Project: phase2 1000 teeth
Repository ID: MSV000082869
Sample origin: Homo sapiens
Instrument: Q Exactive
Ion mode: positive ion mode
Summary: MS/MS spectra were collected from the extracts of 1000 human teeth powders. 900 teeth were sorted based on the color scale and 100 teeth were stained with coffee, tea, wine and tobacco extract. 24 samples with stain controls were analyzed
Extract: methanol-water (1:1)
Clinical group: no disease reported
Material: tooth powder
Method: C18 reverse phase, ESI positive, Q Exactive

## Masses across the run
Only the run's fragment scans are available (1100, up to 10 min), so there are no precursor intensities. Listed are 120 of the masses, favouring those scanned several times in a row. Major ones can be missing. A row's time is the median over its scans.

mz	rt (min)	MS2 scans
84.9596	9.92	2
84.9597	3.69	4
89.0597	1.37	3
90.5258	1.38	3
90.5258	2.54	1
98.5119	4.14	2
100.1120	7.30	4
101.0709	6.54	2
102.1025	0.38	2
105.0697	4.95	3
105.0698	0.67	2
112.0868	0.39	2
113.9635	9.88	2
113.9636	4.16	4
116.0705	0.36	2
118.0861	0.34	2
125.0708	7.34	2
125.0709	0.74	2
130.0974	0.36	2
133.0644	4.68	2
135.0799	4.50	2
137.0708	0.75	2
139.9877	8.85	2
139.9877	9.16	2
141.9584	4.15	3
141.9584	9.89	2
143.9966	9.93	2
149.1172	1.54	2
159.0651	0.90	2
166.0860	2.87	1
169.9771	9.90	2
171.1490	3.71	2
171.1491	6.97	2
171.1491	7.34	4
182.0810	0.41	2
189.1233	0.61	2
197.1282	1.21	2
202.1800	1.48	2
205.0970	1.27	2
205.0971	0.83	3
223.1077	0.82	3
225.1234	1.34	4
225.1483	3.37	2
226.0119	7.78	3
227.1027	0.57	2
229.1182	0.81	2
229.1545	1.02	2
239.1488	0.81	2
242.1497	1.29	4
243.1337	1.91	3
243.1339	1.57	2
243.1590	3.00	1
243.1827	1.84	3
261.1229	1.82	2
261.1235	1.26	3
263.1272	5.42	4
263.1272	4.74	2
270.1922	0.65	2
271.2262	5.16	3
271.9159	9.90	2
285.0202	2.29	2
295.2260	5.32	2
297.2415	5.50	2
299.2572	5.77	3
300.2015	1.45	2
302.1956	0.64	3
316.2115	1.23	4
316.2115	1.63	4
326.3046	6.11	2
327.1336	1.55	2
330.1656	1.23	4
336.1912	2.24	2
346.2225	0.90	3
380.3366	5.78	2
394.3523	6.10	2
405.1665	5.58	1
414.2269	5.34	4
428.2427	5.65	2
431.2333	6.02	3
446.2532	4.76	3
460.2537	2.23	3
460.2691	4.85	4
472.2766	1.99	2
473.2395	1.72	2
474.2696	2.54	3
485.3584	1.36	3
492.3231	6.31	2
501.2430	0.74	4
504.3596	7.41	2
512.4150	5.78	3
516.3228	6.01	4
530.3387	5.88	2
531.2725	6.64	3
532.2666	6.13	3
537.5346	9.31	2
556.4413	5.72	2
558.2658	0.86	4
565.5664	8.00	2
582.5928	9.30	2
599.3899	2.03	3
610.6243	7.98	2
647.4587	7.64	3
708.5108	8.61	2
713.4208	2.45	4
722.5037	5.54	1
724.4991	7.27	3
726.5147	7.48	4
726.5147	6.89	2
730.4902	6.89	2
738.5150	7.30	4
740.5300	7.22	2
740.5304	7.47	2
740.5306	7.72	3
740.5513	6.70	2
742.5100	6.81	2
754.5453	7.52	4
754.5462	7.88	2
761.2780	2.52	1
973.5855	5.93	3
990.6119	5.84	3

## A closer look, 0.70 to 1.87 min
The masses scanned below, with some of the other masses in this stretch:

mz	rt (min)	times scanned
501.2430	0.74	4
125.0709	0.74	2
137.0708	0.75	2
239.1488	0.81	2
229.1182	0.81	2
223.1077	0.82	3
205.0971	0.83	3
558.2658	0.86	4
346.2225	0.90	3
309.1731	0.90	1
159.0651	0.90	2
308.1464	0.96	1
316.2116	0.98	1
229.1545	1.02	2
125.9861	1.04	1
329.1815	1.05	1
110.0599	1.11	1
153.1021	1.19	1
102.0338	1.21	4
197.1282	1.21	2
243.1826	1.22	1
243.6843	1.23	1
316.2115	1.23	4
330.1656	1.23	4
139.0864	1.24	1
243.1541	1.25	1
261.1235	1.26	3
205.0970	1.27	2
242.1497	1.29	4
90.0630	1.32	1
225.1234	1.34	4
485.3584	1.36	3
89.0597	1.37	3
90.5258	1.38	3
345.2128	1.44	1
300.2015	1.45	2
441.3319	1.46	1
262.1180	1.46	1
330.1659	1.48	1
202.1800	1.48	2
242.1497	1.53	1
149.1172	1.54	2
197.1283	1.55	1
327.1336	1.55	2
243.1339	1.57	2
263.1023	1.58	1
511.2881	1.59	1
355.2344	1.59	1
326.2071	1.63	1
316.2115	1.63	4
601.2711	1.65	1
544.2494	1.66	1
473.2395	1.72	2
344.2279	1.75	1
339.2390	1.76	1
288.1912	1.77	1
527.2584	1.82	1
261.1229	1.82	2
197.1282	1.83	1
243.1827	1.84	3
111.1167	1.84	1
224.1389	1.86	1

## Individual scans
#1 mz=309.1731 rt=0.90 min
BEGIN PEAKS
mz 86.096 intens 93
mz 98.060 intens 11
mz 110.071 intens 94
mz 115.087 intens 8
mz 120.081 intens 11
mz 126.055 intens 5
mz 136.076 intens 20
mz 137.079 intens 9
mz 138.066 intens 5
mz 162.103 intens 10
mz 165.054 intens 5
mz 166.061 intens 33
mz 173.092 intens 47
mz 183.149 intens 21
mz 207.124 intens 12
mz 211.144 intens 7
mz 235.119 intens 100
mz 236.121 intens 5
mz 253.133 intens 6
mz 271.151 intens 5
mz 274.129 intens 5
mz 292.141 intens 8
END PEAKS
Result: Fragments with one fitting formula: 162.103 C9H12N3+, 136.076 C8H10NO+, 120.081 C8H10N+, 115.087 C5H11N2O+, 110.071 C5H8N3+, 98.060 C5H8NO+, 86.096 C5H12N+.

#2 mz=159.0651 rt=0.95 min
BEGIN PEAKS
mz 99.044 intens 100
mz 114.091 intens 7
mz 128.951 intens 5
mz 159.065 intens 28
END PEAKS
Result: Best ion formula, uncertain: C7H11O4+. Estimated probability 0.53.
Fragment ions:
  99.044: C5H7O2+ loss of C2H4O2
  159.065: C7H11O4+ precursor

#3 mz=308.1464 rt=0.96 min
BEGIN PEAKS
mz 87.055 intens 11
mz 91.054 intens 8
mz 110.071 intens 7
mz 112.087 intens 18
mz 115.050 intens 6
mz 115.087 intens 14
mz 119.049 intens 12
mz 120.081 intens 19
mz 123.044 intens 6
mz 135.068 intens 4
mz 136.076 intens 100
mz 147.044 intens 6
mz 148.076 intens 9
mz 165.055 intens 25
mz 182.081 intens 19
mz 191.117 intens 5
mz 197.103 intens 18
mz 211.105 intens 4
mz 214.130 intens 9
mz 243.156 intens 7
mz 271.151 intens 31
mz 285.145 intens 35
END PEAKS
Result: Fragments with one fitting formula: 136.076 C8H10NO+, 123.044 C7H7O2+, 120.081 C8H10N+, 115.087 C5H11N2O+, 115.050 C4H7N2O2+, 112.087 C5H10N3+, 110.071 C5H8N3+, 91.054 C7H7+, 87.055 C3H7N2O+.

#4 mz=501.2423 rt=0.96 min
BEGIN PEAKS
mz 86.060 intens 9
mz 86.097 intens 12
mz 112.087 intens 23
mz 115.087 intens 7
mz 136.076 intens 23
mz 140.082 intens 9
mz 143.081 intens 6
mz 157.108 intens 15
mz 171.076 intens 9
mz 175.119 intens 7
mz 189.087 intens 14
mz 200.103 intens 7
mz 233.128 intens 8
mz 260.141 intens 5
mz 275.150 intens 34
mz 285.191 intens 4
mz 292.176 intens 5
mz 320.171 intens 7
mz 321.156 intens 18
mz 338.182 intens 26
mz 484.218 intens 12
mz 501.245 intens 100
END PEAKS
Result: [M+H]+ of C24H32N6O6; probably Arg-Tyr-Tyr, NC(N)=NCCCC(N)C(=O)NC(Cc1ccc(O)cc1)C(=O)NC(Cc1ccc(O)cc1)C(=O)O or a near isomer. Estimated probability 0.72. Likely class: Polypeptides.
Fragment ions:
  86.060: C4H8NO+
  86.097: C5H12N+
  112.087: C5H10N3+
  115.087: C5H11N2O+
  136.076: C8H10NO+
  140.082: C6H10N3O+
  143.081: C6H11N2O2+
  157.108: C6H13N4O+
  171.076: C7H11N2O3+
  175.119: C6H15N4O2+
  189.087: C7H13N2O4+
  200.103: C8H14N3O3+
  233.128: C13H17N2O2+
  260.141: C16H20O3+•
  285.191: C13H25N4O3+
  320.171: C15H22N5O3+ loss of C9H11NO3
  321.156: C15H21N4O4+ loss of C9H12N2O2
  338.182: C15H24N5O4+ loss of C9H9NO2
  484.218: C24H30N5O6+ loss of NH3
  501.245: C24H33N6O6+ precursor

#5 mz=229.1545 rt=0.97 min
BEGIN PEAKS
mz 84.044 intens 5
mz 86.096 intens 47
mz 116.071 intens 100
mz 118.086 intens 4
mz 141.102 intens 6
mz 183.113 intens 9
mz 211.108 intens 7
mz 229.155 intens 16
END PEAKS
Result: [M+H]+ of C11H20N2O3; a weak lead is H-Ile-Pro-OH, CCC(C)C(N)C(=O)N1CCCC1C(=O)O or something close to it. Estimated probability 0.50.
Fragment ions:
  84.044: C4H6NO+ loss of C7H15NO2
  86.096: C5H12N+ loss of C6H9NO3
  116.071: C5H10NO2+ loss of C6H11NO
  118.086: C5H12NO2+ loss of C6H9NO
  141.102: C7H13N2O+ loss of C4H8O2
  183.113: C9H15N2O2+ loss of C2H6O
  229.155: C11H21N2O3+ precursor
Chance of each structure for C11H20N2O3 [M+H]+:
  0.18 H-Ile-Pro-OH, CCC(C)C(N)C(=O)N1CCCC1C(=O)O
  0.14 Leucylproline, CC(C)CC(N)C(=O)N1CCCC1C(=O)O
  0.68 something else

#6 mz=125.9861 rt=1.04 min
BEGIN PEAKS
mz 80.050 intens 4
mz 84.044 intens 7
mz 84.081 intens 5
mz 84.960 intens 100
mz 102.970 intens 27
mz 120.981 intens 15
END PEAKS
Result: Probably not a sample metabolite as such: calcium adduct ion, CaC3H4NO2+. Estimated probability 0.65.

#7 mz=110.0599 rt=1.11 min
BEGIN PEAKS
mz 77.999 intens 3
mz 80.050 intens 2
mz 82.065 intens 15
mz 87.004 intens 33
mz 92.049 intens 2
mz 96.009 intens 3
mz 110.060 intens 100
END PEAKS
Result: Best ion formula, uncertain: C6H8NO+.

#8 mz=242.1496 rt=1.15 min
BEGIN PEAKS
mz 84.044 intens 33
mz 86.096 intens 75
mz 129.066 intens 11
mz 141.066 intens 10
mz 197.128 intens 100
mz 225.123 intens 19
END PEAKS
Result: [M+H]+ of C11H19N3O3; a weak lead is CC(C)CC1NC(=O)C(CCC(N)=O)NC1=O or something close to it. Estimated probability 0.63. Likely class: Carboxylic acids and derivatives.
Fragment ions:
  84.044: C4H6NO+ loss of C7H14N2O2
  86.096: C5H12N+ loss of C6H8N2O3
  129.066: C5H9N2O2+ loss of C6H11NO
  141.066: C6H9N2O2+ loss of C5H11NO
  197.128: C10H17N2O2+ loss of CH3NO
  225.123: C11H17N2O3+ loss of NH3

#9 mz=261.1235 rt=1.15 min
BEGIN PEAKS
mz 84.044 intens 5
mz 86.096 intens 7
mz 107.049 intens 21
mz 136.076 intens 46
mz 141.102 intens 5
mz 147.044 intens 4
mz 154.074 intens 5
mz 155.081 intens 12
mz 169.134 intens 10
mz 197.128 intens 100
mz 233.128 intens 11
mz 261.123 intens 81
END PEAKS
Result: Ion C14H17N2O3+, likely [M+H]+ of C14H16N2O3; structure open.

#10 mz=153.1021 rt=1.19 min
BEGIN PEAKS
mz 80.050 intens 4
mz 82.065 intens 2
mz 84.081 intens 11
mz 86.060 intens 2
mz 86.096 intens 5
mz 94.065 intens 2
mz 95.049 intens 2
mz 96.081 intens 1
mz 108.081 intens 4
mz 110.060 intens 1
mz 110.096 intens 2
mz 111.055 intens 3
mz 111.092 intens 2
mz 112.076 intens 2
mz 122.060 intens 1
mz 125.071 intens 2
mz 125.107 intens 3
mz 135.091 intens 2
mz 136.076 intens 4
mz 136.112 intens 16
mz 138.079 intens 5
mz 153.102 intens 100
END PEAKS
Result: Ion C8H13N2O+, likely [M+H]+ of C8H12N2O; structure open. Estimated probability 0.94.
Fragment ions:
  80.050: C5H6N+ loss of C3H7NO
  82.065: C5H8N+ loss of C3H5NO
  84.081: C5H10N+ loss of C3H3NO
  86.060: C4H8NO+ loss of C4H5N
  86.096: C5H12N+ loss of C3HNO
  94.065: C6H8N+ loss of C2H5NO
  95.049: C6H7O+ loss of C2H6N2
  96.081: C6H10N+ loss of C2H3NO
  108.081: C7H10N+ loss of CH3NO
  110.060: C6H8NO+ loss of C2H5N
  110.096: C7H12N+ loss of HNCO
  111.055: C5H7N2O+ loss of C3H6
  111.092: C6H11N2+ loss of C2H2O
  112.076: C6H10NO+ loss of C2H3N
  122.060: C7H8NO+ loss of CH5N
  125.071: C6H9N2O+ loss of C2H4
  125.107: C7H13N2+ loss of CO
  135.091: C8H11N2+ loss of H2O
  136.076: C8H10NO+ loss of NH3
  138.079: C7H10N2O+•
  153.102: C8H13N2O+ precursor

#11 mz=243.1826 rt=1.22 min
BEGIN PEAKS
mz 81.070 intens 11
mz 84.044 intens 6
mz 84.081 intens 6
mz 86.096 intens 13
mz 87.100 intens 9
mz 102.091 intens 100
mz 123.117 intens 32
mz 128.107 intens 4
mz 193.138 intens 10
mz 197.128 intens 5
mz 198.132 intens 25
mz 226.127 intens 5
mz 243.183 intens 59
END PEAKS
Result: Fragments with one fitting formula: 123.117 C9H15+, 102.091 C5H12NO+, 86.096 C5H12N+, 84.081 C5H10N+, 84.044 C4H6NO+, 81.070 C6H9+.

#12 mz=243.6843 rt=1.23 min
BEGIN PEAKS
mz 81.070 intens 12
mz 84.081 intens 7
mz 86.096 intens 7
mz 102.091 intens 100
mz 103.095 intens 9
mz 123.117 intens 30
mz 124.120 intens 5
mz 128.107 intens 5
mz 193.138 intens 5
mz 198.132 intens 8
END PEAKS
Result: Not annotated.

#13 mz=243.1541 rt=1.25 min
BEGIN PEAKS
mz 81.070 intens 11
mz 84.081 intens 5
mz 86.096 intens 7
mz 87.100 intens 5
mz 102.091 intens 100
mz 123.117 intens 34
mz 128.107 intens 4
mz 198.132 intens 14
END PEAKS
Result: Fragments with one fitting formula: 123.117 C9H15+, 102.091 C5H12NO+, 86.096 C5H12N+, 84.081 C5H10N+, 81.070 C6H9+.

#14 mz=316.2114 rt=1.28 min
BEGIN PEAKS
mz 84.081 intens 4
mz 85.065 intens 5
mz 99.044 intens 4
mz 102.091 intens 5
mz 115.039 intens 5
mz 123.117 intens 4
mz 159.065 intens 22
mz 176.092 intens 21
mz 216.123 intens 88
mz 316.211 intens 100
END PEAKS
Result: Tentatively COC(=O)CCC(=O)OCCN1C(C)(C)CC(O)CC1(C)C (C16H29NO5, [M+H]+). Estimated probability 0.66.
Fragment ions:
  84.081: C5H10N+
  85.065: C5H9O+
  99.044: C5H7O2+
  102.091: C5H12NO+
  115.039: C5H7O3+
  123.117: C9H15+ loss of C7H15NO5
  159.065: C7H11O4+ loss of C9H19NO
  176.092: C7H14NO4+ loss of C9H16O
  216.123: C10H18NO4+ loss of C6H12O
  316.211: C16H30NO5+ precursor
Chance of each structure for C16H29NO5 [M+H]+:
  0.66 COC(=O)CCC(=O)OCCN1C(C)(C)CC(O)CC1(C)C
  0.06 C=C(CC(=O)OC)OOCCN1C(C)(C)CC(O)CC1(C)C
  0.03 COC(=O)CCC(=O)OCCN1C(C)(C)CCC(O)C1(C)C
  0.25 something else

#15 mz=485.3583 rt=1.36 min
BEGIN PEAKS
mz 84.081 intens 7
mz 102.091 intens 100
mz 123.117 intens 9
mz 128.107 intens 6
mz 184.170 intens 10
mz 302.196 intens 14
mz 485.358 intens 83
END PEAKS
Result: [M+H]+ of C26H48N2O6, probably CC1(C)CC(OC(=O)CCC(=O)OC2CC(C)(C)N(CCO)C(C)(C)C2)CC(C)(C)N1CCO. Estimated probability 0.72.
Fragment ions:
  84.081: C5H10N+ tetrahydropyridinium (piperidine type)
  102.091: C5H12NO+
  123.117: C9H15+
  128.107: C7H14NO+
  184.170: C11H22NO+ from *C1CC(C)(C)N(CCO)C(C)(C)C1
  302.196: C15H28NO5+ from *OC(=O)CCC(=O)OC1CC(C)(C)N(CCO)C(C)(C)C1
  485.358: C26H49N2O6+ precursor
Chance of each structure for C26H48N2O6 [M+H]+:
  0.72 CC1(C)CC(OC(=O)CCC(=O)OC2CC(C)(C)N(CCO)C(C)(C)C2)CC(C)(C)N1CCO
  0.04 CCON1C(C)(C)CC(OC(=O)CCC(=O)OC2CC(C)(C)N(OCC)C(C)(C)C2)CC1(C)C
  0.24 something else

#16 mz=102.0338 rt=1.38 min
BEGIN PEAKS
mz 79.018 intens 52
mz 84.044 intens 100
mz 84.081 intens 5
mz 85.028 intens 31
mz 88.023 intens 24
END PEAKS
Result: No confident match or formula.

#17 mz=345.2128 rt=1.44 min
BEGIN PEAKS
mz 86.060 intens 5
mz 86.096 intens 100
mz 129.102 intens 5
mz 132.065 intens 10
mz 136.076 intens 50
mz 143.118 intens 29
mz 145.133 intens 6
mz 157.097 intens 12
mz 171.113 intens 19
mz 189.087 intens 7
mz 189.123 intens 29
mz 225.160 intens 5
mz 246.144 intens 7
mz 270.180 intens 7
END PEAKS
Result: Ion C15H29N4O5+, likely [M+H]+ of C15H28N4O5; structure open. Estimated probability 0.81.
Fragment ions:
  86.060: C4H8NO+
  86.096: C5H12N+
  129.102: C6H13N2O+
  132.065: C5H10NO3+
  136.076: C8H10NO+
  143.118: C7H15N2O+
  145.133: C7H17N2O+
  157.097: C7H13N2O2+ loss of C8H16N2O3
  171.113: C8H15N2O2+ loss of C7H14N2O3
  189.087: C7H13N2O4+ loss of C8H16N2O
  189.123: C8H17N2O3+ loss of C7H12N2O2
  225.160: C12H21N2O2+ loss of C3H8N2O3
  246.144: C10H20N3O4+ loss of C5H9NO
  270.180: C13H24N3O3+ loss of C2H5NO2

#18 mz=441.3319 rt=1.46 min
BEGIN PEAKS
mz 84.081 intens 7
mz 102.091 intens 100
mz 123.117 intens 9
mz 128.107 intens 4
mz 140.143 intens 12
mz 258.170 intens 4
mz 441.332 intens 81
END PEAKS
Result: Ion C24H45N2O5+, likely [M+H]+ of C24H44N2O5; structure open. Estimated probability 0.87.
Fragment ions:
  84.081: C5H10N+
  102.091: C5H12NO+
  123.117: C9H15+
  128.107: C7H14NO+
  140.143: C9H18N+
  258.170: C13H24NO4+ loss of C11H21NO
  441.332: C24H45N2O5+ precursor
Chance of each structure for C24H44N2O5 [M+H]+:
  0.16 CC1(C)CC(OC(=O)CCC(=O)OC2CC(C)(C)N(CCO)C(C)(C)C2)CC(C)(C)N1 (in silico)
  0.84 something else

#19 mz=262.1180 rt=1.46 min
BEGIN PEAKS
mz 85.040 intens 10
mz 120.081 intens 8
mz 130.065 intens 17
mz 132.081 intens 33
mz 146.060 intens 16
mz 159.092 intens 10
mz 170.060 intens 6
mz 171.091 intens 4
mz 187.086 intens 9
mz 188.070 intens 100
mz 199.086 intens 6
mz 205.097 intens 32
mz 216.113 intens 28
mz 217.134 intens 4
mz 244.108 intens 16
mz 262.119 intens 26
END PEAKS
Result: [M+H]+ of C13H15N3O3; a weak lead is Glycyl-tryptophan, NCC(=O)NC(Cc1c[nH]c2ccccc12)C(=O)O or something close to it. Estimated probability 0.68. Likely class: Carboxylic acids and derivatives.
Fragment ions:
  85.040: C3H5N2O+ loss of C10H11NO2
  120.081: C8H10N+ loss of C5H6N2O3
  130.065: C9H8N+ loss of C4H8N2O3
  132.081: C9H10N+ loss of C4H6N2O3
  146.060: C9H8NO+ loss of C4H8N2O2
  159.092: C10H11N2+ loss of C3H5NO3
  170.060: C11H8NO+ loss of C2H8N2O2
  171.091: C11H11N2+ loss of C2H5NO3
  187.086: C11H11N2O+ loss of C2H5NO2
  188.070: C11H10NO2+ loss of C2H6N2O
  199.086: C12H11N2O+ loss of CH5NO2
  205.097: C11H13N2O2+ loss of C2H3NO
  216.113: C12H14N3O+ loss of CH2O2
  244.108: C13H14N3O2+ loss of H2O
  262.119: C13H16N3O3+ precursor

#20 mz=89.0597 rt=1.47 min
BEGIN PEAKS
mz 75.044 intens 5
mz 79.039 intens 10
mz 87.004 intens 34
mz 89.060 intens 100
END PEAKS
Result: Ion C4H9O2+, likely [M+H]+ of C4H8O2; structure open.

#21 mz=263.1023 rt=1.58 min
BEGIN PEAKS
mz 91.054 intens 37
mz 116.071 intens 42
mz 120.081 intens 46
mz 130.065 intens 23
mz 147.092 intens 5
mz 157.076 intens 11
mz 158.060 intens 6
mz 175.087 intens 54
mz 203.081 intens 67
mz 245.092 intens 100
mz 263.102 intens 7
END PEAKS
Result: [M+H]+ of C13H14N2O4; a weak lead is O=C(O)CC1NC(=O)C(Cc2ccccc2)NC1=O or something close to it. Estimated probability 0.67. Likely class: Carboxylic acids and derivatives.
Fragment ions:
  91.054: C7H7+ loss of C6H8N2O4
  116.071: C5H10NO2+ loss of C8H5NO2
  120.081: C8H10N+ loss of C5H5NO4
  130.065: C9H8N+ loss of C4H7NO4
  147.092: C9H11N2+ loss of C4H4O4
  157.076: C10H9N2+ loss of C3H6O4
  158.060: C10H8NO+ loss of C3H7NO3
  175.087: C10H11N2O+ loss of C3H4O3
  203.081: C11H11N2O2+ loss of C2H4O2
  245.092: C13H13N2O3+ loss of H2O
  263.102: C13H15N2O4+ precursor

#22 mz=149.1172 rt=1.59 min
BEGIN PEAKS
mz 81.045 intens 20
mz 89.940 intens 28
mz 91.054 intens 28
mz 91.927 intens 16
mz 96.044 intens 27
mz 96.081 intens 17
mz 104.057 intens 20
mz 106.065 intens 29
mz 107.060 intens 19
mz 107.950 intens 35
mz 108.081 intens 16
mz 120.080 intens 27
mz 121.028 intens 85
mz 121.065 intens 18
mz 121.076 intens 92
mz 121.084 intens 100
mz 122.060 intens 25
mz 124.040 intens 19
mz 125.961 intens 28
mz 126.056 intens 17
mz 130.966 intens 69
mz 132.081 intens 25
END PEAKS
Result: No annotation.

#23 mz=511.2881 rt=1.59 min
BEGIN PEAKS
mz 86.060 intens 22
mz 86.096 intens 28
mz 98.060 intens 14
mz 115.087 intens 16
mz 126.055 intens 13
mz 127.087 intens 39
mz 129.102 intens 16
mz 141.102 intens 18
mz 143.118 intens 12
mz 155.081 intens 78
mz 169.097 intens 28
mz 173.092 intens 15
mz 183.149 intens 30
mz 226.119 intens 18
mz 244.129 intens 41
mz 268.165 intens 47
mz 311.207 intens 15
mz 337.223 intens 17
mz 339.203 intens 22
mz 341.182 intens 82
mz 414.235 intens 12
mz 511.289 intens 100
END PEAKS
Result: Best ion formula, uncertain: C26H40N4NaO5+. This spectrum alone may not be enough to confirm it. Estimated probability 0.62.
Fragment ions:
  86.060: C4H8NO+
  86.096: C5H12N+
  98.060: C5H8NO+
  115.087: C5H11N2O+
  126.055: C6H8NO2+
  127.087: C6H11N2O+
  129.102: C6H13N2O+
  141.102: C7H13N2O+
  143.118: C7H15N2O+
  155.081: C7H11N2O2+
  169.097: C8H13N2O2+
  173.092: C7H13N2O3+
  183.149: C10H19N2O+
  226.119: C10H16N3O3+
  244.129: C10H18N3O4+
  268.165: C13H22N3O3+
  337.223: C17H29N4O3+ loss of C9H11NaO2
  414.235: C21H33N3NaO4+ loss of C5H7NO
  511.289: C26H40N4NaO5+ precursor

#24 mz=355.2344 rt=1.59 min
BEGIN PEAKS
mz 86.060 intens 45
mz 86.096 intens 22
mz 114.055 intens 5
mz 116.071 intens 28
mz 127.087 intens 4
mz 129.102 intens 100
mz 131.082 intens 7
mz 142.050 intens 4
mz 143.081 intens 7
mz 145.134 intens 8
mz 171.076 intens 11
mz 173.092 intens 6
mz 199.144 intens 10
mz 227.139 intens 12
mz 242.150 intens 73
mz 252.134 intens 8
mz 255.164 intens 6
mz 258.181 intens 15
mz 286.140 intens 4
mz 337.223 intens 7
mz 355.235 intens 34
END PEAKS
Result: Ion C17H31N4O4+, likely [M+H]+ of C17H30N4O4; structure open. Estimated probability 0.84. Likely class: Carboxylic acids and derivatives.
Fragment ions:
  86.060: C4H8NO+
  86.096: C5H12N+
  114.055: C5H8NO2+
  116.071: C5H10NO2+
  127.087: C6H11N2O+
  129.102: C6H13N2O+
  131.082: C5H11N2O2+
  142.050: C6H8NO3+
  143.081: C6H11N2O2+
  145.134: C7H17N2O+
  171.076: C7H11N2O3+ loss of C10H20N2O
  173.092: C7H13N2O3+ loss of C10H18N2O
  199.144: C10H19N2O2+ loss of C7H12N2O2
  227.139: C11H19N2O3+ loss of C6H12N2O
  242.150: C11H20N3O3+ loss of C6H11NO
  252.134: C12H18N3O3+ loss of C5H13NO
  258.181: C12H24N3O3+ loss of C5H7NO
  337.223: C17H29N4O3+ loss of H2O
  355.235: C17H31N4O4+ precursor

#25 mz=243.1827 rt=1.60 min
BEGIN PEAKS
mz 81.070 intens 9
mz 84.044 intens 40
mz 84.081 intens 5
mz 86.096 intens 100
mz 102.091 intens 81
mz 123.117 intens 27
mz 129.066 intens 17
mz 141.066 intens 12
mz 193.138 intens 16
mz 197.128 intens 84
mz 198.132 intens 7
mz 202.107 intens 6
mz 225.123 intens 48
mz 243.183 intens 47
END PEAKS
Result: Fragments with one fitting formula: 141.066 C6H9N2O2+, 129.066 C5H9N2O2+, 123.117 C9H15+, 102.091 C5H12NO+, 86.096 C5H12N+, 84.081 C5H10N+, 84.044 C4H6NO+, 81.070 C6H9+.

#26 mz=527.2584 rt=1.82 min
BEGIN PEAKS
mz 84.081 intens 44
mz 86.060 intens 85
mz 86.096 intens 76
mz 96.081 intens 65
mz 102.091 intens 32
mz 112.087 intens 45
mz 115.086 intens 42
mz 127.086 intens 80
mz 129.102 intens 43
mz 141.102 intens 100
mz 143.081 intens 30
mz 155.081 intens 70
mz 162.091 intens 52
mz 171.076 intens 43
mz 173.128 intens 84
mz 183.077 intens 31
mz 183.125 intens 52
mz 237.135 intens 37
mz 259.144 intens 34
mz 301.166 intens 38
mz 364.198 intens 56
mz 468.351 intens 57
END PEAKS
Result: Tentative formulas, best first: C25H39N2O10+ 0.59. If C25H39N2O10+: assigned ions: 259.144 C15H19N2O2+, 183.077 C8H11N2O3+, 173.128 C8H17N2O2+, 171.076 C7H11N2O3+, 162.091 C10H12NO+, 155.081 C7H11N2O2+, 143.081 C6H11N2O2+, 141.102 C7H13N2O+, 129.102 C6H13N2O+, 127.086 C6H11N2O+, 115.086 C5H11N2O+, 102.091 C5H12NO+, 96.081 C6H10N+, 86.096 C5H12N+, 86.060 C4H8NO+, 84.081 C5H10N+.

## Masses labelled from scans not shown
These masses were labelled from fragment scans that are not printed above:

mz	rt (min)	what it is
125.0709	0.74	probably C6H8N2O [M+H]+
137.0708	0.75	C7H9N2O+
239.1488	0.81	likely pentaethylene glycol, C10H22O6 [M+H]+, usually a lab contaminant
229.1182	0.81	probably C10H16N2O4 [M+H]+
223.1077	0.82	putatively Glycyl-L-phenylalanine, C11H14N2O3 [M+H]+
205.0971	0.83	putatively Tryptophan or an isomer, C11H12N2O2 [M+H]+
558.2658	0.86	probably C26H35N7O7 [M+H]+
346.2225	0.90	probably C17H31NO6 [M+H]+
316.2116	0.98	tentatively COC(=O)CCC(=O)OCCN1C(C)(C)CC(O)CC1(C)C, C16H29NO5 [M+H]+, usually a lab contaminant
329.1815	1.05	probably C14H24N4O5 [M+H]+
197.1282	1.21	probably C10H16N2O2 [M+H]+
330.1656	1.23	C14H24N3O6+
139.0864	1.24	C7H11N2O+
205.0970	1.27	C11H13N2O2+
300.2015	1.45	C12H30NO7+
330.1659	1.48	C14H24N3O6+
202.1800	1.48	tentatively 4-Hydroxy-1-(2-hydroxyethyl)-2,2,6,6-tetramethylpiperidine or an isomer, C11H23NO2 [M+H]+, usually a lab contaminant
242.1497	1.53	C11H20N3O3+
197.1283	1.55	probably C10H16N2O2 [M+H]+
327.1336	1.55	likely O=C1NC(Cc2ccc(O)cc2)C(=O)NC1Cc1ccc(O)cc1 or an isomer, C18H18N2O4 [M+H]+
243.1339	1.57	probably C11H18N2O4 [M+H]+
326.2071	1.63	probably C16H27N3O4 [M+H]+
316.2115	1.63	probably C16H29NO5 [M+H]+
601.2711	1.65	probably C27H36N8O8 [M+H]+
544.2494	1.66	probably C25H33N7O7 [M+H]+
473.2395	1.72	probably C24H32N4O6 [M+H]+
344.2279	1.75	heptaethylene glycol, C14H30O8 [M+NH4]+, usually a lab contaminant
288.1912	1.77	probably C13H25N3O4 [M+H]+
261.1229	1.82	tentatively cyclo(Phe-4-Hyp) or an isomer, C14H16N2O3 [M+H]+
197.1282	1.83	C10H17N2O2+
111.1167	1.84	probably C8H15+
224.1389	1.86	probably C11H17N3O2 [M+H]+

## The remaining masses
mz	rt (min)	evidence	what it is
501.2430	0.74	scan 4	likely Arg-Tyr-Tyr or an isomer, C24H32N6O6 [M+H]+
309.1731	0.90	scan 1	unlabelled
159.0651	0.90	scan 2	tentatively C7H11O4+
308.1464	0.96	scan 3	unlabelled
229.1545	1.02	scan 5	tentatively H-Ile-Pro-OH or an isomer, C11H20N2O3 [M+H]+
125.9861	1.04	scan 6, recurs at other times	probably a calcium adduct ion (perhaps background, or a peak's tail)
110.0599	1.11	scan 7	tentatively C6H8NO+
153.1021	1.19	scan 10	probably C8H12N2O [M+H]+
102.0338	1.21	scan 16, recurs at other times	unlabelled (perhaps background, or a peak's tail)
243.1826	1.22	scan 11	unlabelled
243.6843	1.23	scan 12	unlabelled
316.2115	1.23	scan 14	tentatively COC(=O)CCC(=O)OCCN1C(C)(C)CC(O)CC1(C)C, C16H29NO5 [M+H]+, usually a lab contaminant
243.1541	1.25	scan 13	unlabelled
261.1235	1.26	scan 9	probably C14H16N2O3 [M+H]+
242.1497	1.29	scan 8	tentatively CC(C)CC1NC(=O)C(CCC(N)=O)NC1=O or an isomer, C11H19N3O3 [M+H]+
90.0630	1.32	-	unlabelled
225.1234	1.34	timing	probably [M+H-NH3]+ of the molecule that gives 242.1497 (tentatively CC(C)CC1NC(=O)C(CCC(N)=O)NC1=O or an isomer)
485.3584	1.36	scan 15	likely CC1(C)CC(OC(=O)CCC(=O)OC2CC(C)(C)N(CCO)C(C)(C)C2)CC(C)(C)N1CCO, C26H48N2O6 [M+H]+, usually a lab contaminant
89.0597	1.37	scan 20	probably C4H8O2 [M+H]+
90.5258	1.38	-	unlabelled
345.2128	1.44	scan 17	probably C15H28N4O5 [M+H]+
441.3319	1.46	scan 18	probably C24H44N2O5 [M+H]+
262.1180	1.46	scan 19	tentatively Glycyl-tryptophan or an isomer, C13H15N3O3 [M+H]+
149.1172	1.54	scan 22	unlabelled
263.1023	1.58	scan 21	tentatively O=C(O)CC1NC(=O)C(Cc2ccccc2)NC1=O or an isomer, C13H14N2O4 [M+H]+
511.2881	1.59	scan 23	tentatively C26H40N4NaO5+
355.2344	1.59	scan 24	probably C17H30N4O4 [M+H]+
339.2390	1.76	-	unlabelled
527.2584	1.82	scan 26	unlabelled
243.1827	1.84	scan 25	unlabelled

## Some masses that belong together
- At 1.29 min, 2 masses probably come from one molecule, tentatively CC(C)CC1NC(=O)C(CCC(N)=O)NC1=O or an isomer (C11H19N3O3): 242.1497 [M+H]+ and 225.1234 [M+H-NH3]+.